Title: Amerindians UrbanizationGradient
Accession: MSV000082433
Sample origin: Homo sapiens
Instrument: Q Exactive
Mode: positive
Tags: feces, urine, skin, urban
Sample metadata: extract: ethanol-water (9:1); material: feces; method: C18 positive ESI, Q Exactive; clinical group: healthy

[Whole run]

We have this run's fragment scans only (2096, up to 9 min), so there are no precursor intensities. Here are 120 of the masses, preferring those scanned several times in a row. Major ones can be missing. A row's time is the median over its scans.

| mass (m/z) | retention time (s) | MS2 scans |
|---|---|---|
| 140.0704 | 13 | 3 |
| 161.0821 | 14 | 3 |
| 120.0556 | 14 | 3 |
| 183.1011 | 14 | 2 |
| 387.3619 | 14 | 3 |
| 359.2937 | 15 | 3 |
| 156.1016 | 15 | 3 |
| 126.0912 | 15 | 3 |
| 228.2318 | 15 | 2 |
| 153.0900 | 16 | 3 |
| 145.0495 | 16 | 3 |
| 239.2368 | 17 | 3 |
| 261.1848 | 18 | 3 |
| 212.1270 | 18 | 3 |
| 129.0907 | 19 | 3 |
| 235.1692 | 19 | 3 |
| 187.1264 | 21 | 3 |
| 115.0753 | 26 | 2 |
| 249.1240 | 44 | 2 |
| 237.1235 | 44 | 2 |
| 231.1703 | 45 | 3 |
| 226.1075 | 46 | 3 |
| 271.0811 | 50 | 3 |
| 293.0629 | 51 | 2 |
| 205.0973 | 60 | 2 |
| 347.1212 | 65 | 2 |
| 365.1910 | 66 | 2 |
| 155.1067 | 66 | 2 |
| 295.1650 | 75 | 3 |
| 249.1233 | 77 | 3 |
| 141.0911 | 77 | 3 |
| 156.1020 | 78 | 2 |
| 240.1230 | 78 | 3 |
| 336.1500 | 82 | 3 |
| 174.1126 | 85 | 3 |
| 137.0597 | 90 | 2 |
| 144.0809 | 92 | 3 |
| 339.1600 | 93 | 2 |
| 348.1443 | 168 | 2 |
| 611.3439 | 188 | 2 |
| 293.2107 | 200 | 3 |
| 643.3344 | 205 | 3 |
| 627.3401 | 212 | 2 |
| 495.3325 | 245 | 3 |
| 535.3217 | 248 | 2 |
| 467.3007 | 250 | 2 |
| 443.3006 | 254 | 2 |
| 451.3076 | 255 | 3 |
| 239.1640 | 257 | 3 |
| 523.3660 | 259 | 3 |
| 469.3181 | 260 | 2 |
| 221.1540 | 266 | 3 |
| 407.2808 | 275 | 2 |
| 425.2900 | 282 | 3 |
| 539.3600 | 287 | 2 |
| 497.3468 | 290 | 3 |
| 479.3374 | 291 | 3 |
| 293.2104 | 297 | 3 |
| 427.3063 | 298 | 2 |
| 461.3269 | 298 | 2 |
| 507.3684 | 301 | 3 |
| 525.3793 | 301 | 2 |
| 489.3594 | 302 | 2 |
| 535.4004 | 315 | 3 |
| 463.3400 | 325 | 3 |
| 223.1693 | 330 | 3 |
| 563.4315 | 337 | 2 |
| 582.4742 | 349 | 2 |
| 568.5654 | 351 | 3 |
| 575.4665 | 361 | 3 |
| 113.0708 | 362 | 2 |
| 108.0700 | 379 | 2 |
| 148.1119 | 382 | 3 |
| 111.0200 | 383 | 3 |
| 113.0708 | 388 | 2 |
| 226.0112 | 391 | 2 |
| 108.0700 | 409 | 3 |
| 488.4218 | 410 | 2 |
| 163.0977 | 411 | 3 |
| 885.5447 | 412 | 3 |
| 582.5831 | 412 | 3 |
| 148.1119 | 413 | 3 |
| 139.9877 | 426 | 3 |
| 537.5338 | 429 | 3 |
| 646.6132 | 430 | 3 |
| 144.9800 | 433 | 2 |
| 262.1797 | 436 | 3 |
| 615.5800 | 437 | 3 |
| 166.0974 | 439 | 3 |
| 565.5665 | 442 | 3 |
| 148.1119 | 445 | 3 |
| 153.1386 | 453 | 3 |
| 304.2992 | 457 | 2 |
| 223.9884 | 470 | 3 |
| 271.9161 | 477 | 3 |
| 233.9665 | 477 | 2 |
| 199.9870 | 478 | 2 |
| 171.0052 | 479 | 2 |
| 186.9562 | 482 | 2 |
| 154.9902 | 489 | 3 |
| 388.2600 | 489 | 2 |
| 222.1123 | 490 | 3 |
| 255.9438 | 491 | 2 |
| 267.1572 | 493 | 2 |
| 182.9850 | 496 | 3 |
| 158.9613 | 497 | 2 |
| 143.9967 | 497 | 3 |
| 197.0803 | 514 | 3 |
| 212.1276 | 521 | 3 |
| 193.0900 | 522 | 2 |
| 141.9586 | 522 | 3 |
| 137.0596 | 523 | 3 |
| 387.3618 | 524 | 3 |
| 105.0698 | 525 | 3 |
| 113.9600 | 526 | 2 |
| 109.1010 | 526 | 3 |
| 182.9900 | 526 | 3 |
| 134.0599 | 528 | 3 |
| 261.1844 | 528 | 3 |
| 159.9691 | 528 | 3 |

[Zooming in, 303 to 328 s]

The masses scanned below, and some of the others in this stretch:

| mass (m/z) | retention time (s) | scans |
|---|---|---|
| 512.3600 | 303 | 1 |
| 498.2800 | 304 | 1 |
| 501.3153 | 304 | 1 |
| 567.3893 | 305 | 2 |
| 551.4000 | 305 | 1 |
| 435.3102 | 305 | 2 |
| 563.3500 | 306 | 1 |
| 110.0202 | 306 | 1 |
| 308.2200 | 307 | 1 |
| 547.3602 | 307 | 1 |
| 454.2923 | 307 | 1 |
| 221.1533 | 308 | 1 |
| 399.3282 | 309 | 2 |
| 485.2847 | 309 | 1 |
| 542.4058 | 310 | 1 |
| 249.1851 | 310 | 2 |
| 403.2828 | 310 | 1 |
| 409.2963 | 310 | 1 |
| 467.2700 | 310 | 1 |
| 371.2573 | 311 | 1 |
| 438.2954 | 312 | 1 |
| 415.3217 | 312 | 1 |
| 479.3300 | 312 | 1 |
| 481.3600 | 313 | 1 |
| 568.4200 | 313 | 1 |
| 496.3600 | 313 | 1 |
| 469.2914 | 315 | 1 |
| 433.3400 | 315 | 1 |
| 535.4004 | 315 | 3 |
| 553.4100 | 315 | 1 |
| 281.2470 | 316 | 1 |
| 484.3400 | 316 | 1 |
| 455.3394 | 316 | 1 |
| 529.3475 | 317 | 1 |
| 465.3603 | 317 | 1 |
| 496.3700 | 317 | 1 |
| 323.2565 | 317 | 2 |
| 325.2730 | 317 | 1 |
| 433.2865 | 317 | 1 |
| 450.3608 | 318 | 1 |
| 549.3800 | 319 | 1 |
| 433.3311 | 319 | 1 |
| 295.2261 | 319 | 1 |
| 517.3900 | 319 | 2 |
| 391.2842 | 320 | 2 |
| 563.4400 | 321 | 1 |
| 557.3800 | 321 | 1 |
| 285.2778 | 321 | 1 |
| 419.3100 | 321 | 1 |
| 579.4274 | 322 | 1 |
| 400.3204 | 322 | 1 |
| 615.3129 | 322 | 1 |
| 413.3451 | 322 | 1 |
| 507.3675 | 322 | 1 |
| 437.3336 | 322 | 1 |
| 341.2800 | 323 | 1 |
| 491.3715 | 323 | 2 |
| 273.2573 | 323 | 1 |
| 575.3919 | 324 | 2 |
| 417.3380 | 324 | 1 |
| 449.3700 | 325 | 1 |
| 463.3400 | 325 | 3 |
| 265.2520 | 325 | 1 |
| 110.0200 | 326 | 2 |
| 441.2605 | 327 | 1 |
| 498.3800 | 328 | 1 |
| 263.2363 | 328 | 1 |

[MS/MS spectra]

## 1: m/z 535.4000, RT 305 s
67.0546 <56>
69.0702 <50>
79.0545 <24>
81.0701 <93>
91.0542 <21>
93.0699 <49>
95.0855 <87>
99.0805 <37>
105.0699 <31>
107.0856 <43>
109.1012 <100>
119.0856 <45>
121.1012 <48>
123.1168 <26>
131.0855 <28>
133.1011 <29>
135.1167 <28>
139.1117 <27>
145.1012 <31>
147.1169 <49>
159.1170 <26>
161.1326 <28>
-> C32H55O6+; most likely C32H54O6 as [M+H]+. No structure assigned. Confidence 0.73.
Ranked candidates for C32H54O6 [M+H]+: C=CC=CC(C)C1OC(=O)CCC=CC(C)C(O)CC(O)C=CC(C)C(O)C(C)CC(C)CCC(O)C1C 21%; C=CC=CC(C)C(O)C(C)C1CCC(C)CC(C)C(O)C(C)C=CC(O)CC(O)C(C)C=CCCC(=O)O1 3%; not listed 76%
Peak assignments: m/z 161.1326 C12H17+; m/z 159.1170 C12H15+; m/z 147.1169 C11H15+; m/z 145.1012 C11H13+; m/z 139.1117 C9H15O+; m/z 135.1167 C10H15+; m/z 133.1011 C10H13+; m/z 131.0855 C10H11+; m/z 123.1168 C9H15+; m/z 119.0856 C9H11+; m/z 109.1012 C8H13+; m/z 107.0856 C8H11+; m/z 105.0699 C8H9+; m/z 99.0805 C6H11O+; m/z 95.0855 C7H11+; m/z 93.0699 C7H9+; m/z 91.0542 C7H7+; m/z 81.0701 C6H9+; m/z 79.0545 C6H7+; m/z 69.0702 C5H9+; m/z 67.0546 C5H7+

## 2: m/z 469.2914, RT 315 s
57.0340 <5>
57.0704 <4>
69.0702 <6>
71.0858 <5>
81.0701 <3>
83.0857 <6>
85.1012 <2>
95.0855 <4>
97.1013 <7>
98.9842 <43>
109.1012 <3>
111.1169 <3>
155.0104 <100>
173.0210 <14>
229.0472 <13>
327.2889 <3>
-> [M+H]+ of LPG O-16:1, C22H45O8P. Confidence 0.93.
Peak assignments: m/z 229.0472 C6H14O7P+; m/z 173.0210 C3H10O6P+; m/z 155.0104 C3H8O5P+; m/z 98.9842 H4O4P+; m/z 97.1013 C7H13+; m/z 95.0855 C7H11+; m/z 83.0857 C6H11+; m/z 71.0858 C5H11+; m/z 69.0702 C5H9+; m/z 57.0704 C4H9+; m/z 57.0340 C3H5O+

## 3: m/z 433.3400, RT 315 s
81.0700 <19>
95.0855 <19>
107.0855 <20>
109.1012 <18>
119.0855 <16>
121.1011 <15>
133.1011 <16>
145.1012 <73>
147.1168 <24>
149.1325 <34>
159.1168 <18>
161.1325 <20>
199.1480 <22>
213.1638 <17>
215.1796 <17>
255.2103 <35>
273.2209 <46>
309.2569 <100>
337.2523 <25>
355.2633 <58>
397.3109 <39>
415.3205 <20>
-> Best ion formula, uncertain: C26H45N2O3+. This ion alone may not settle the call. Confidence 0.55.
Peak assignments: m/z 355.2633 C24H35O2+; m/z 337.2523 C24H33O+; m/z 309.2569 C23H33+; m/z 273.2209 C19H29O+ (C7H16N2O2 lost); m/z 255.2103 C19H27+ (C7H18N2O3 lost); m/z 215.1796 C16H23+; m/z 213.1638 C16H21+; m/z 199.1480 C15H19+; m/z 161.1325 C12H17+; m/z 159.1168 C12H15+; m/z 149.1325 C11H17+; m/z 147.1168 C11H15+; m/z 145.1012 C11H13+; m/z 133.1011 C10H13+; m/z 119.0855 C9H11+; m/z 109.1012 C8H13+; m/z 107.0855 C8H11+; m/z 95.0855 C7H11+; m/z 81.0700 C6H9+

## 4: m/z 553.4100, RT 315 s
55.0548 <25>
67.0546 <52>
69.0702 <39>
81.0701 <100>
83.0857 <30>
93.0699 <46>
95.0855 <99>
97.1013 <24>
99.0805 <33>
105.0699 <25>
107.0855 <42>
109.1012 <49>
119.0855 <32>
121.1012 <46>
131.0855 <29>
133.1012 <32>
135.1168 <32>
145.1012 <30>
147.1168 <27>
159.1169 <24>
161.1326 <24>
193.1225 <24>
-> Composition C32H57O7+; not identified further. This ion alone may not settle the call. Confidence 0.91.
Peak assignments: m/z 193.1225 C12H17O2+; m/z 161.1326 C12H17+; m/z 159.1169 C12H15+; m/z 147.1168 C11H15+; m/z 145.1012 C11H13+; m/z 135.1168 C10H15+; m/z 133.1012 C10H13+; m/z 131.0855 C10H11+; m/z 119.0855 C9H11+; m/z 109.1012 C8H13+; m/z 107.0855 C8H11+; m/z 105.0699 C8H9+; m/z 99.0805 C6H11O+; m/z 97.1013 C7H13+; m/z 95.0855 C7H11+; m/z 93.0699 C7H9+; m/z 83.0857 C6H11+; m/z 81.0701 C6H9+; m/z 69.0702 C5H9+; m/z 67.0546 C5H7+; m/z 55.0548 C4H7+

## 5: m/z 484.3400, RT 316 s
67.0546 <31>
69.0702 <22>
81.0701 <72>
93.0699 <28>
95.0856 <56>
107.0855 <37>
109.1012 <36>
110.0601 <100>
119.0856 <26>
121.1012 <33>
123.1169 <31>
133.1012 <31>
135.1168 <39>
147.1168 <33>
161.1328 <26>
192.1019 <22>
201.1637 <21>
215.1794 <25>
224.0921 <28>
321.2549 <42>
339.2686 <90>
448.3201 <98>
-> C30H46NO4+; most likely C30H45NO4 as [M+H]+. No structure assigned. Confidence 0.94.
Ranked candidates for C30H45NO4 [M+H]+: CC(CCC(=O)Nc1ccccc1O)C1CCC2C3CCC4CC(O)CCC4(C)C3CC(O)C12C (in silico) 13%; not listed 87%
Peak assignments: m/z 448.3201 C30H42NO2+ (2 H2O lost); m/z 339.2686 C24H35O+ (C6H11NO3 lost); m/z 224.0921 C11H14NO4+; m/z 215.1794 C16H23+; m/z 201.1637 C15H21+; m/z 192.1019 C11H14NO2+; m/z 161.1328 C12H17+; m/z 147.1168 C11H15+; m/z 135.1168 C10H15+; m/z 133.1012 C10H13+; m/z 123.1169 C9H15+; m/z 119.0856 C9H11+; m/z 110.0601 C6H8NO+; m/z 109.1012 C8H13+; m/z 107.0855 C8H11+; m/z 95.0856 C7H11+; m/z 93.0699 C7H9+; m/z 81.0701 C6H9+; m/z 69.0702 C5H9+; m/z 67.0546 C5H7+

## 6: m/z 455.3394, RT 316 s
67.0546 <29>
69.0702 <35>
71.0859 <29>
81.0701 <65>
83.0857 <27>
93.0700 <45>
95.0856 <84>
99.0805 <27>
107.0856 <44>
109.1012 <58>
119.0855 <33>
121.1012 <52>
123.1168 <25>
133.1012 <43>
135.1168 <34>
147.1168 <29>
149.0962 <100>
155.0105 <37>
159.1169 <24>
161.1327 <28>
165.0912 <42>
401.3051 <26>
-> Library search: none. Candidate ion formulas, none certain: C26H47O6+, score 0.24. Small ions: 161.1327 C12H17+, 159.1169 C12H15+, 147.1168 C11H15+, 135.1168 C10H15+, 133.1012 C10H13+, 123.1168 C9H15+, 119.0855 C9H11+, 109.1012 C8H13+, 107.0856 C8H11+, 95.0856 C7H11+, 93.0700 C7H9+, 83.0857 C6H11+, 81.0701 C6H9+, 71.0859 C5H11+, 69.0702 C5H9+, 67.0546 C5H7+.

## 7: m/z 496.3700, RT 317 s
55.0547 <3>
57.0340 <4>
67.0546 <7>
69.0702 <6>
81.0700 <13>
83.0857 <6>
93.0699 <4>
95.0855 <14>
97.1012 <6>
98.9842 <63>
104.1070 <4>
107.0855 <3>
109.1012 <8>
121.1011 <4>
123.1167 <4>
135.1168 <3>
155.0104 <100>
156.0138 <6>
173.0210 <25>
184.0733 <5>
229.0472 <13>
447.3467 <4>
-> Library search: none. Formula: undetermined. Small ions: 109.1012 C8H13+, 97.1012 C7H13+, 95.0855 C7H11+, 83.0857 C6H11+, 81.0700 C6H9+, 69.0702 C5H9+, 67.0546 C5H7+.

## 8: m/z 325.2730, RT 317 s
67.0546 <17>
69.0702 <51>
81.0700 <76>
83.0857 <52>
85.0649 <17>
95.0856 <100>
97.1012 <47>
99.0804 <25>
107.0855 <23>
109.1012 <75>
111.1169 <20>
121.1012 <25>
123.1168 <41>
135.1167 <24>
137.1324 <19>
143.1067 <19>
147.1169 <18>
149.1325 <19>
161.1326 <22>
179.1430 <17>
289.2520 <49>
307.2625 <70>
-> Level 3: related to FA 18:2, with +C2H4O (+44.0262 Da). Formula C20H36O3, [M+H]+. The link is tentative.
Peak assignments: m/z 307.2625 C20H35O2+ (H2O lost); m/z 289.2520 C20H33O+ (2 H2O lost); m/z 179.1430 C12H19O+ (C8H18O2 lost); m/z 161.1326 C12H17+; m/z 149.1325 C11H17+ (C9H20O3 lost); m/z 147.1169 C11H15+; m/z 143.1067 C8H15O2+ (C12H22O lost); m/z 137.1324 C10H17+ (C10H20O3 lost); m/z 135.1167 C10H15+ (C10H22O3 lost); m/z 123.1168 C9H15+; m/z 111.1169 C8H15+; m/z 109.1012 C8H13+; m/z 107.0855 C8H11+; m/z 99.0804 C6H11O+; m/z 97.1012 C7H13+; m/z 95.0856 C7H11+; m/z 83.0857 C6H11+; m/z 81.0700 C6H9+; m/z 69.0702 C5H9+; m/z 67.0546 C5H7+

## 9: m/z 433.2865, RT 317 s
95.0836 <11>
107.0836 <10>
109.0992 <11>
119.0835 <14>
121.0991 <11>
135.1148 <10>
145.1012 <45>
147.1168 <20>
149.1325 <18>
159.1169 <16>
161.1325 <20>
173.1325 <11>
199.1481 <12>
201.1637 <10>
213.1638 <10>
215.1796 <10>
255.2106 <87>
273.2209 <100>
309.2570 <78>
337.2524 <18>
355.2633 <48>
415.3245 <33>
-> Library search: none. Formula: undetermined. Small ions: 173.1325 C13H17+, 161.1325 C12H17+, 159.1169 C12H15+, 149.1325 C11H17+, 147.1168 C11H15+, 145.1012 C11H13+.

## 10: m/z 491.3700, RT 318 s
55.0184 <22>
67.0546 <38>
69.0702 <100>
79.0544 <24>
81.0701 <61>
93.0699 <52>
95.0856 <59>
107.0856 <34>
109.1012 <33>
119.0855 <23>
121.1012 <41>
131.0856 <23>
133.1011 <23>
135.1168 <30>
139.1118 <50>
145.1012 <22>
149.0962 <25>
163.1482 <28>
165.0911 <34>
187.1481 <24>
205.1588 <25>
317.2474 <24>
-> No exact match. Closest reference: Panaxatriol, CC1(C)CCCC(C)(C2CCC3(C)C2C(O)CC2C4(C)CCC(O)C(C)(C)C4C(O)CC23C)O1 ([M+H-H2O]+ 459.3833), shifted by +31.9898 (+O2). That gives C30H51O5+. The link is tentative.
Peak assignments: m/z 205.1588 C14H21O+; m/z 187.1481 C14H19+; m/z 165.0911 C10H13O2+; m/z 163.1482 C12H19+; m/z 145.1012 C11H13+; m/z 135.1168 C10H15+; m/z 133.1011 C10H13+; m/z 131.0856 C10H11+; m/z 119.0855 C9H11+; m/z 109.1012 C8H13+; m/z 107.0856 C8H11+; m/z 95.0856 C7H11+; m/z 93.0699 C7H9+; m/z 81.0701 C6H9+; m/z 79.0544 C6H7+; m/z 69.0702 C5H9+; m/z 67.0546 C5H7+

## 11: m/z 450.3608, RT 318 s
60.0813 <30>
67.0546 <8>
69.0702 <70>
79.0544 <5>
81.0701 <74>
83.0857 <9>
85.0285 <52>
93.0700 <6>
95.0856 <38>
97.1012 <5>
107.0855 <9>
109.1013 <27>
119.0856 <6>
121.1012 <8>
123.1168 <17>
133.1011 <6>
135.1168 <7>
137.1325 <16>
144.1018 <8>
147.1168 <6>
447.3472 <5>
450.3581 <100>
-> Composition C27H48NO4+; not identified further. Confidence 0.99.
Peak assignments: m/z 450.3581 precursor; m/z 147.1168 C11H15+; m/z 144.1018 C7H14NO2+; m/z 137.1325 C10H17+; m/z 135.1168 C10H15+; m/z 133.1011 C10H13+; m/z 123.1168 C9H15+; m/z 119.0856 C9H11+; m/z 109.1013 C8H13+; m/z 107.0855 C8H11+; m/z 97.1012 C7H13+; m/z 95.0856 C7H11+; m/z 93.0700 C7H9+; m/z 85.0285 C4H5O2+; m/z 83.0857 C6H11+; m/z 81.0701 C6H9+; m/z 79.0544 C6H7+; m/z 69.0702 C5H9+; m/z 67.0546 C5H7+; m/z 60.0813 C3H10N+

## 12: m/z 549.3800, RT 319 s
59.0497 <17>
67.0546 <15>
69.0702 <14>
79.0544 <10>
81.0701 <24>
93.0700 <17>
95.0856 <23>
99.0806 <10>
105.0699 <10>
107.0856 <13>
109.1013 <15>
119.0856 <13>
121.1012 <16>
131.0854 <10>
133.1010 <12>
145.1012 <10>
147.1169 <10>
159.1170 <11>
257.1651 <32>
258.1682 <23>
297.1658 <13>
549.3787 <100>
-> Composition C32H53O7+; not identified further. This ion alone may not settle the call. Confidence 0.92.
Peak assignments: m/z 549.3787 precursor; m/z 297.1658 C23H21+; m/z 159.1170 C12H15+; m/z 147.1169 C11H15+; m/z 145.1012 C11H13+; m/z 133.1010 C10H13+; m/z 131.0854 C10H11+; m/z 119.0856 C9H11+; m/z 109.1013 C8H13+; m/z 107.0856 C8H11+; m/z 105.0699 C8H9+; m/z 99.0806 C6H11O+; m/z 95.0856 C7H11+; m/z 93.0700 C7H9+; m/z 81.0701 C6H9+; m/z 79.0544 C6H7+; m/z 69.0702 C5H9+; m/z 67.0546 C5H7+; m/z 59.0497 C3H7O+

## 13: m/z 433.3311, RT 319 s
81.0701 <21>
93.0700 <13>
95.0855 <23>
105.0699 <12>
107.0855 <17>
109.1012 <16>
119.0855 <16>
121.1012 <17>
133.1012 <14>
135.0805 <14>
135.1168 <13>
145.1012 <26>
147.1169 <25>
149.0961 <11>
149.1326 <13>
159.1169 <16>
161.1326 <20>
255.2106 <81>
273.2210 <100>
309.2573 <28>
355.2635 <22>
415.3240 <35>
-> Composition C27H45O4+; not identified further. Confidence 1.00.
Peak assignments: m/z 415.3240 C27H43O3+ (H2O lost); m/z 355.2635 C24H35O2+; m/z 273.2210 C19H29O+ (C8H16O3 lost); m/z 255.2106 C19H27+ (C8H18O4 lost); m/z 161.1326 C12H17+; m/z 159.1169 C12H15+; m/z 149.1326 C11H17+; m/z 149.0961 C10H13O+; m/z 147.1169 C11H15+; m/z 145.1012 C11H13+; m/z 135.1168 C10H15+; m/z 135.0805 C9H11O+; m/z 133.1012 C10H13+; m/z 119.0855 C9H11+; m/z 109.1012 C8H13+; m/z 107.0855 C8H11+; m/z 105.0699 C8H9+; m/z 95.0855 C7H11+; m/z 93.0700 C7H9+; m/z 81.0701 C6H9+

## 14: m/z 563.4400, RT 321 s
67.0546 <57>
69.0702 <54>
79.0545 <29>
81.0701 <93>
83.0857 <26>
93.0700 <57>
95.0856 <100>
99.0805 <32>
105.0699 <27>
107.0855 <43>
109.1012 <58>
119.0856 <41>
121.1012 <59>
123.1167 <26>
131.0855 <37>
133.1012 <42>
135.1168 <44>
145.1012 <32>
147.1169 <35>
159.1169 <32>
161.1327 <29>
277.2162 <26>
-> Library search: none. Candidate ion formulas, none certain: C33H59N2O5+, score 0.22; C31H64O6P+, score 0.15. Small ions: 161.1327 C12H17+, 159.1169 C12H15+, 147.1169 C11H15+, 145.1012 C11H13+, 135.1168 C10H15+, 133.1012 C10H13+, 131.0855 C10H11+, 123.1167 C9H15+, 119.0856 C9H11+, 109.1012 C8H13+, 107.0855 C8H11+, 105.0699 C8H9+, 95.0856 C7H11+, 93.0700 C7H9+, 83.0857 C6H11+, 81.0701 C6H9+, 79.0545 C6H7+, 69.0702 C5H9+, 67.0546 C5H7+.

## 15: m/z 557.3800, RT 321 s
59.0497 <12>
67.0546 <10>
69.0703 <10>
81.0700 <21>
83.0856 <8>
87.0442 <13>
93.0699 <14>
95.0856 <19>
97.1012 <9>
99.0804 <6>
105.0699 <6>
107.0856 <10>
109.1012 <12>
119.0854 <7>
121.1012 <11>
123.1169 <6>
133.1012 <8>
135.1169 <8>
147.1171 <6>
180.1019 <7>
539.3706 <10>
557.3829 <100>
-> Best ion formula, uncertain: C32H54NaO6+. This ion alone may not settle the call. Confidence 0.73.
Peak assignments: m/z 557.3829 precursor; m/z 539.3706 C32H52NaO5+ (H2O lost); m/z 147.1171 C11H15+; m/z 135.1169 C10H15+; m/z 133.1012 C10H13+; m/z 123.1169 C9H15+; m/z 119.0854 C9H11+; m/z 109.1012 C8H13+; m/z 107.0856 C8H11+; m/z 105.0699 C8H9+; m/z 99.0804 C6H11O+; m/z 97.1012 C7H13+; m/z 95.0856 C7H11+; m/z 93.0699 C7H9+; m/z 87.0442 C4H7O2+; m/z 83.0856 C6H11+; m/z 81.0700 C6H9+; m/z 69.0703 C5H9+; m/z 67.0546 C5H7+; m/z 59.0497 C3H7O+

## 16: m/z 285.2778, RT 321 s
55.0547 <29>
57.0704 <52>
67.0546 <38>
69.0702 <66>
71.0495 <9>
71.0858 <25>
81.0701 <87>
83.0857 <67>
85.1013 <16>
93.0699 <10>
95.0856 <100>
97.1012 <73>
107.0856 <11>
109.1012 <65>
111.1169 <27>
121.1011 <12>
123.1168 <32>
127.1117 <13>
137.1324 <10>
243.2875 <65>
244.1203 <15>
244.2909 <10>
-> Composition C18H37O2+; not identified further. Confidence 1.00. Class: Fatty Acyls.
Peak assignments: m/z 137.1324 C10H17+; m/z 127.1117 C8H15O+ (C10H22O lost); m/z 123.1168 C9H15+; m/z 111.1169 C8H15+ (C10H22O2 lost); m/z 109.1012 C8H13+; m/z 107.0856 C8H11+; m/z 97.1012 C7H13+ (C11H24O2 lost); m/z 95.0856 C7H11+; m/z 93.0699 C7H9+; m/z 85.1013 C6H13+; m/z 83.0857 C6H11+; m/z 81.0701 C6H9+; m/z 71.0858 C5H11+; m/z 71.0495 C4H7O+; m/z 69.0702 C5H9+; m/z 67.0546 C5H7+; m/z 57.0704 C4H9+; m/z 55.0547 C4H7+

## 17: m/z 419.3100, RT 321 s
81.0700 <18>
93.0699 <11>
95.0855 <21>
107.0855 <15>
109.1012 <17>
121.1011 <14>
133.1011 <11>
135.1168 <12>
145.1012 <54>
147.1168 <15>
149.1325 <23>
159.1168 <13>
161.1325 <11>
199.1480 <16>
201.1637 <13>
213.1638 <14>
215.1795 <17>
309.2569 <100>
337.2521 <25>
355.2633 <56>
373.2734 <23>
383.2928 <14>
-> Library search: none. Formula: undetermined. Small ions: 161.1325 C12H17+, 159.1168 C12H15+, 149.1325 C11H17+, 147.1168 C11H15+, 145.1012 C11H13+, 135.1168 C10H15+, 133.1011 C10H13+, 109.1012 C8H13+, 107.0855 C8H11+, 95.0855 C7H11+, 93.0699 C7H9+, 81.0700 C6H9+.

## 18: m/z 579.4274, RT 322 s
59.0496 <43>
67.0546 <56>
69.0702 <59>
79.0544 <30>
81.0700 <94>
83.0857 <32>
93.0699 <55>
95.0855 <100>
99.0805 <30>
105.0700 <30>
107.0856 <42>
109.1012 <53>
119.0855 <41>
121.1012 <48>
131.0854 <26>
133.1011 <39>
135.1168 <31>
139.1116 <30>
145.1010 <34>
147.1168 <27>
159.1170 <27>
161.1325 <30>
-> C30H60NO9+; most likely C30H56O9 as [M+NH4]+. No structure assigned. What was isolated is the M+1 isotope of that ion. Confidence 0.81.

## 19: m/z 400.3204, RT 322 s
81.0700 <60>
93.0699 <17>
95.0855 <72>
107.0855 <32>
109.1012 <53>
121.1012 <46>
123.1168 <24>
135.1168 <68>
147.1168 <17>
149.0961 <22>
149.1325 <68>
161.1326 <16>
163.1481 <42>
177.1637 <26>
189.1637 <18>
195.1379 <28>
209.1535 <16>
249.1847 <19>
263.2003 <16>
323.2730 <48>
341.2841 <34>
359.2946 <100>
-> Composition C26H42NO2+; not identified further. Confidence 0.97.
Peak assignments: m/z 359.2946 C24H39O2+ (C2H3N lost); m/z 341.2841 C24H37O+ (C2H5NO lost); m/z 323.2730 C24H35+ (C2H7NO2 lost); m/z 263.2003 C17H27O2+ (C9H15N lost); m/z 249.1847 C16H25O2+ (C10H17N lost); m/z 209.1535 C13H21O2+ (C13H21N lost); m/z 195.1379 C12H19O2+; m/z 189.1637 C14H21+; m/z 177.1637 C13H21+; m/z 163.1481 C12H19+; m/z 161.1326 C12H17+; m/z 149.1325 C11H17+; m/z 149.0961 C10H13O+; m/z 147.1168 C11H15+; m/z 135.1168 C10H15+; m/z 123.1168 C9H15+; m/z 109.1012 C8H13+; m/z 107.0855 C8H11+; m/z 95.0855 C7H11+; m/z 93.0699 C7H9+; m/z 81.0700 C6H9+

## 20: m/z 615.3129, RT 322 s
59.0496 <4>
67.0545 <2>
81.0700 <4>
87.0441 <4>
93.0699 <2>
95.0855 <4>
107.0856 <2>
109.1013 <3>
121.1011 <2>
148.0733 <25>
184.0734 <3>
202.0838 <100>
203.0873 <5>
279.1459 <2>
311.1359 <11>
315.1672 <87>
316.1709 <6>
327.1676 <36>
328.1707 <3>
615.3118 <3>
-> C33H44N4NaO6+; most likely C33H44N4O6 as [M+Na]+. No structure assigned. Confidence 0.96.
Ranked candidates for C33H44N4O6 [M+Na]+: C=CC1=C(C)C(Cc2[nH]c(CC3=C(CCC(=O)O)C(C)C(=CC4NC(=O)C(C)C4CC)N3)c(CCC(=O)O)c2C)NC1=O 14%; not listed 86%
Peak assignments: m/z 615.3118 precursor; m/z 148.0733 C7H11NNaO+; m/z 95.0855 C7H11+; m/z 87.0441 C4H7O2+; m/z 81.0700 C6H9+; m/z 59.0496 C3H7O+

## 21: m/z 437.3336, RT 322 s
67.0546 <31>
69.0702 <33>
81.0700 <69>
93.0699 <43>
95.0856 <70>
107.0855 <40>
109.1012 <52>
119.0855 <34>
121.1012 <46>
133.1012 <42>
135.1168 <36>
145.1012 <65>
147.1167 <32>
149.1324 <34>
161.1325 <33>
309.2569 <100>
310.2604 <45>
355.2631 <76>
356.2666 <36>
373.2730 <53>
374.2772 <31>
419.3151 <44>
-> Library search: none. Candidate ion formulas, none certain: C25H45N2O4+, score 0.13. Small ions: 161.1325 C12H17+, 149.1324 C11H17+, 147.1167 C11H15+, 145.1012 C11H13+, 135.1168 C10H15+, 133.1012 C10H13+, 119.0855 C9H11+, 109.1012 C8H13+, 107.0855 C8H11+, 95.0856 C7H11+, 93.0699 C7H9+, 81.0700 C6H9+, 69.0702 C5H9+, 67.0546 C5H7+.

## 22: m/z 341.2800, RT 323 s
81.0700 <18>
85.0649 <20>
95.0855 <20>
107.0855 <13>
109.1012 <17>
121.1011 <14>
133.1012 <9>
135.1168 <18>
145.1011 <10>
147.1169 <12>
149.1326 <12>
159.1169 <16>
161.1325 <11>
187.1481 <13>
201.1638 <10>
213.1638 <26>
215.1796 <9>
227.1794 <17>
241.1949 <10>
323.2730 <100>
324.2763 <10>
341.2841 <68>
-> Composition C24H37O+; not identified further. Confidence 1.00.
Ranked candidates: CC(CCC=O)C1CCC2C3CCC4CC(O)CCC4(C)C3=CCC12C as [M+H-H2O]+ 4%; CC(=O)CCCC1CCC2C3CC=C4CC(O)CCC4(C)C3CCC12C as [M+H-H2O]+ 3%; Lithocholic acid, CC(CCC(=O)O)C1CCC2C3CCC4CC(O)CCC4(C)C3CCC12C as [M+H-2H2O]+ 3%; not listed 90%
Peak assignments: m/z 341.2841 precursor; m/z 323.2730 C24H35+ (H2O lost); m/z 241.1949 C18H25+ (C6H12O lost); m/z 227.1794 C17H23+ (C7H14O lost); m/z 215.1796 C16H23+ (C8H14O lost); m/z 213.1638 C16H21+ (C8H16O lost); m/z 201.1638 C15H21+ (C9H16O lost); m/z 187.1481 C14H19+ (C10H18O lost); m/z 161.1325 C12H17+ (C12H20O lost); m/z 159.1169 C12H15+ (C12H22O lost); m/z 149.1326 C11H17+ (C13H20O lost); m/z 147.1169 C11H15+ (C13H22O lost); m/z 145.1011 C11H13+ (C13H24O lost); m/z 135.1168 C10H15+; m/z 133.1012 C10H13+; m/z 109.1012 C8H13+; m/z 107.0855 C8H11+; m/z 95.0855 C7H11+; m/z 85.0649 C5H9O+; m/z 81.0700 C6H9+

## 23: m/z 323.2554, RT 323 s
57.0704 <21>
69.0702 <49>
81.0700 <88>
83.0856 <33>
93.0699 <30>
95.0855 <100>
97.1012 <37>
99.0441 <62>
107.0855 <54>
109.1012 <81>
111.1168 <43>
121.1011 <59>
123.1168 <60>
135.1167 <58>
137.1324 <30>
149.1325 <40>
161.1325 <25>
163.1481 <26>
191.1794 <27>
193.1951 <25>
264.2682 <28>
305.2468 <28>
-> Composition C20H35O3+; not identified further. Confidence 1.00.
Peak assignments: m/z 305.2468 C20H33O2+ (H2O lost); m/z 193.1951 C14H25+ (C6H10O3 lost); m/z 191.1794 C14H23+ (C6H12O3 lost); m/z 163.1481 C12H19+ (C8H16O3 lost); m/z 161.1325 C12H17+ (C8H18O3 lost); m/z 149.1325 C11H17+ (C9H18O3 lost); m/z 137.1324 C10H17+ (C10H18O3 lost); m/z 135.1167 C10H15+ (C10H20O3 lost); m/z 123.1168 C9H15+; m/z 111.1168 C8H15+; m/z 109.1012 C8H13+; m/z 107.0855 C8H11+; m/z 99.0441 C5H7O2+; m/z 97.1012 C7H13+; m/z 95.0855 C7H11+; m/z 93.0699 C7H9+; m/z 83.0856 C6H11+; m/z 81.0700 C6H9+; m/z 69.0702 C5H9+; m/z 57.0704 C4H9+

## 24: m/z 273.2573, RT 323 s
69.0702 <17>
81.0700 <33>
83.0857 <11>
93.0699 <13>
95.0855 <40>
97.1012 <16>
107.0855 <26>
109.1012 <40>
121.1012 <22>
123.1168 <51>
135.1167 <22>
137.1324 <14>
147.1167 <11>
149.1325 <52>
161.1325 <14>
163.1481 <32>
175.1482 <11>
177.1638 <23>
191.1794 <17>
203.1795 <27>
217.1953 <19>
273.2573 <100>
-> Composition C20H33+; not identified further. Confidence 1.00.
Peak assignments: m/z 273.2573 precursor; m/z 217.1953 C16H25+ (C4H8 lost); m/z 203.1795 C15H23+ (C5H10 lost); m/z 191.1794 C14H23+ (C6H10 lost); m/z 177.1638 C13H21+ (C7H12 lost); m/z 175.1482 C13H19+ (C7H14 lost); m/z 163.1481 C12H19+ (C8H14 lost); m/z 161.1325 C12H17+ (C8H16 lost); m/z 149.1325 C11H17+ (C9H16 lost); m/z 147.1167 C11H15+ (C9H18 lost); m/z 137.1324 C10H17+ (C10H16 lost); m/z 135.1167 C10H15+ (C10H18 lost); m/z 123.1168 C9H15+ (C11H18 lost); m/z 109.1012 C8H13+ (C12H20 lost); m/z 107.0855 C8H11+ (C12H22 lost); m/z 97.1012 C7H13+ (C13H20 lost); m/z 95.0855 C7H11+ (C13H22 lost); m/z 93.0699 C7H9+ (C13H24 lost); m/z 83.0857 C6H11+ (C14H22 lost); m/z 81.0700 C6H9+ (C14H24 lost); m/z 69.0702 C5H9+

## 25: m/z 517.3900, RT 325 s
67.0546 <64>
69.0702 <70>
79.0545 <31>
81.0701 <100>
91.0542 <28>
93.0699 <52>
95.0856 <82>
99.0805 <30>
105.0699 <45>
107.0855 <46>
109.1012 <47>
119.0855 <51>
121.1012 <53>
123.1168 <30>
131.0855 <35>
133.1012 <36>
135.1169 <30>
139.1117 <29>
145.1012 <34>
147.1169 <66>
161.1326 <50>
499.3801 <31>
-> This mass peaks at the same time as that of scan 1, and the two masses fit one molecule, C32H54O6, as [M+H]+ there and [M+H-H2O]+ here. That would make the ion C32H53O5+.
Peak assignments: m/z 499.3801 C32H51O4+ (H2O lost); m/z 161.1326 C12H17+; m/z 147.1169 C11H15+; m/z 145.1012 C11H13+; m/z 135.1169 C10H15+; m/z 133.1012 C10H13+; m/z 131.0855 C10H11+; m/z 123.1168 C9H15+; m/z 119.0855 C9H11+; m/z 109.1012 C8H13+; m/z 107.0855 C8H11+; m/z 105.0699 C8H9+; m/z 99.0805 C6H11O+; m/z 95.0856 C7H11+; m/z 93.0699 C7H9+; m/z 91.0542 C7H7+; m/z 81.0701 C6H9+; m/z 79.0545 C6H7+; m/z 69.0702 C5H9+; m/z 67.0546 C5H7+

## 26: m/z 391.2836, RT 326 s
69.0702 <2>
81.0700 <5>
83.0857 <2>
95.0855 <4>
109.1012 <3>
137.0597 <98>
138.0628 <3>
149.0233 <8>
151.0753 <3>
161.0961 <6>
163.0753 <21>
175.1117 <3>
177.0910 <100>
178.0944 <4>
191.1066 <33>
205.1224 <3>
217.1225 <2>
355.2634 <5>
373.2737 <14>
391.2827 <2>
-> Composition C24H39O4+; not identified further. Confidence 0.99.
Peak assignments: m/z 391.2827 precursor; m/z 373.2737 C24H37O3+ (H2O lost); m/z 355.2634 C24H35O2+ (2 H2O lost); m/z 191.1066 C12H15O2+; m/z 177.0910 C11H13O2+; m/z 163.0753 C10H11O2+; m/z 161.0961 C11H13O+; m/z 149.0233 C8H5O3+; m/z 137.0597 C8H9O2+; m/z 95.0855 C7H11+; m/z 81.0700 C6H9+

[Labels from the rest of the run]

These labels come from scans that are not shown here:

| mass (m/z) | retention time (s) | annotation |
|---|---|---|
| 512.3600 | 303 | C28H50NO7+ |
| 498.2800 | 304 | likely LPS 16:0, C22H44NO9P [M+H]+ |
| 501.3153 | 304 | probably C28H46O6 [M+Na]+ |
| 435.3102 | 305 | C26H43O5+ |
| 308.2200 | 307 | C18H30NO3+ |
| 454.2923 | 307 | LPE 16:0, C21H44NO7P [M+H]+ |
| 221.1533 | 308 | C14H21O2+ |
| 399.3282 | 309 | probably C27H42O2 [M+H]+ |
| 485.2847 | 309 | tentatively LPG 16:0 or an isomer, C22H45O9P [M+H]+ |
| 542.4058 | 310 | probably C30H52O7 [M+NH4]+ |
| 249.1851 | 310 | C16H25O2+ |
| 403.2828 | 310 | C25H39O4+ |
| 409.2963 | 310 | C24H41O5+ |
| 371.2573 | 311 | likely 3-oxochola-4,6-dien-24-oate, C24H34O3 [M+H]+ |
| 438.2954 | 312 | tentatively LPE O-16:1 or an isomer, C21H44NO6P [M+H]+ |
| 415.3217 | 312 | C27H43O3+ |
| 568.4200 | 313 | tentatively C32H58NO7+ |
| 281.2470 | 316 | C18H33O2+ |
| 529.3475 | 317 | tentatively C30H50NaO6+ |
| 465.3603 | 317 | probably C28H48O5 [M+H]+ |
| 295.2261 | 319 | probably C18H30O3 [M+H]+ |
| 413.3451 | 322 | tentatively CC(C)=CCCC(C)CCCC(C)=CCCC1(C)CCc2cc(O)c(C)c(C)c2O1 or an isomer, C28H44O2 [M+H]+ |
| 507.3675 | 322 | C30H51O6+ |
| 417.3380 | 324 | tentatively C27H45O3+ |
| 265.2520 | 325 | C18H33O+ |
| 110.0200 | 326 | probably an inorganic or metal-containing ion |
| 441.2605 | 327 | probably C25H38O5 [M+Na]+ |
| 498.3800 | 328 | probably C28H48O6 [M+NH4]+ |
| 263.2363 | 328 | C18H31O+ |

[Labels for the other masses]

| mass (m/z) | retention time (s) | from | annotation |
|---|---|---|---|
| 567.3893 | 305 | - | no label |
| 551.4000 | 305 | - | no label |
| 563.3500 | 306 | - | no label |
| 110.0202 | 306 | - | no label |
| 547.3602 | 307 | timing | probably [M+Na]+ of the molecule that gives 542.4058 (C30H52O7) |
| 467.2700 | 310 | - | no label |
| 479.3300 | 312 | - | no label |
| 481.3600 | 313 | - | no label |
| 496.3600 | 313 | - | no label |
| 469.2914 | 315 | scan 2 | LPG O-16:1, C22H45O8P [M+H]+ |
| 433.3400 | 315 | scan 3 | tentatively C26H45N2O3+ |
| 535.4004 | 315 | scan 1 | probably C32H54O6 [M+H]+ |
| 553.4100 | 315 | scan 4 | probably C32H57O7+ |
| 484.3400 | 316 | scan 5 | probably C30H45NO4 [M+H]+ |
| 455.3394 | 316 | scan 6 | no label |
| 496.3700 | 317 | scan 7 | no label |
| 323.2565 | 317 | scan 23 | C20H35O3+ |
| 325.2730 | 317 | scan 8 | probably C20H36O3 [M+H]+ |
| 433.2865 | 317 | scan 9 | no label |
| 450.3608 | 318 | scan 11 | C27H48NO4+ |
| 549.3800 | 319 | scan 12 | probably C32H53O7+ |
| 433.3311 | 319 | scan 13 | C27H45O4+ |
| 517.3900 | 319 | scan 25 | C32H53O5+ |
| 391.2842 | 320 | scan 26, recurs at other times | C24H39O4+ (perhaps background, or a peak's tail) |
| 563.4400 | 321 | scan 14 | no label |
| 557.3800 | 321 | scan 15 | tentatively C32H54NaO6+ |
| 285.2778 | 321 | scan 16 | C18H37O2+ |
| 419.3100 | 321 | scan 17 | no label |
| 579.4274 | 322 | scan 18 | perhaps an isotope peak of C30H60NO9+ |
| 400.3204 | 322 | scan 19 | C26H42NO2+ |
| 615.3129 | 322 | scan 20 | probably C33H44N4O6 [M+Na]+ |
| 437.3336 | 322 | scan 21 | no label |
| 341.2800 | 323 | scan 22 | C24H37O+ |
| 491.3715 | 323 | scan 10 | C30H51O5+ |
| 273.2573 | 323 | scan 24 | C20H33+ |
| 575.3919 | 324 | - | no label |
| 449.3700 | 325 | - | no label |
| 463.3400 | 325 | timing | probably [M+H-H2O]+ of the molecule that gives 498.3800 (C28H48O6) |

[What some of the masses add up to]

- At 310 s, 2 masses probably come from one molecule, C30H52O7: 542.4058 [M+NH4]+ and 547.3602 [M+Na]+.
- At 328 s, 2 masses probably come from one molecule, C28H48O6: 498.3800 [M+NH4]+ and 463.3400 [M+H-H2O]+.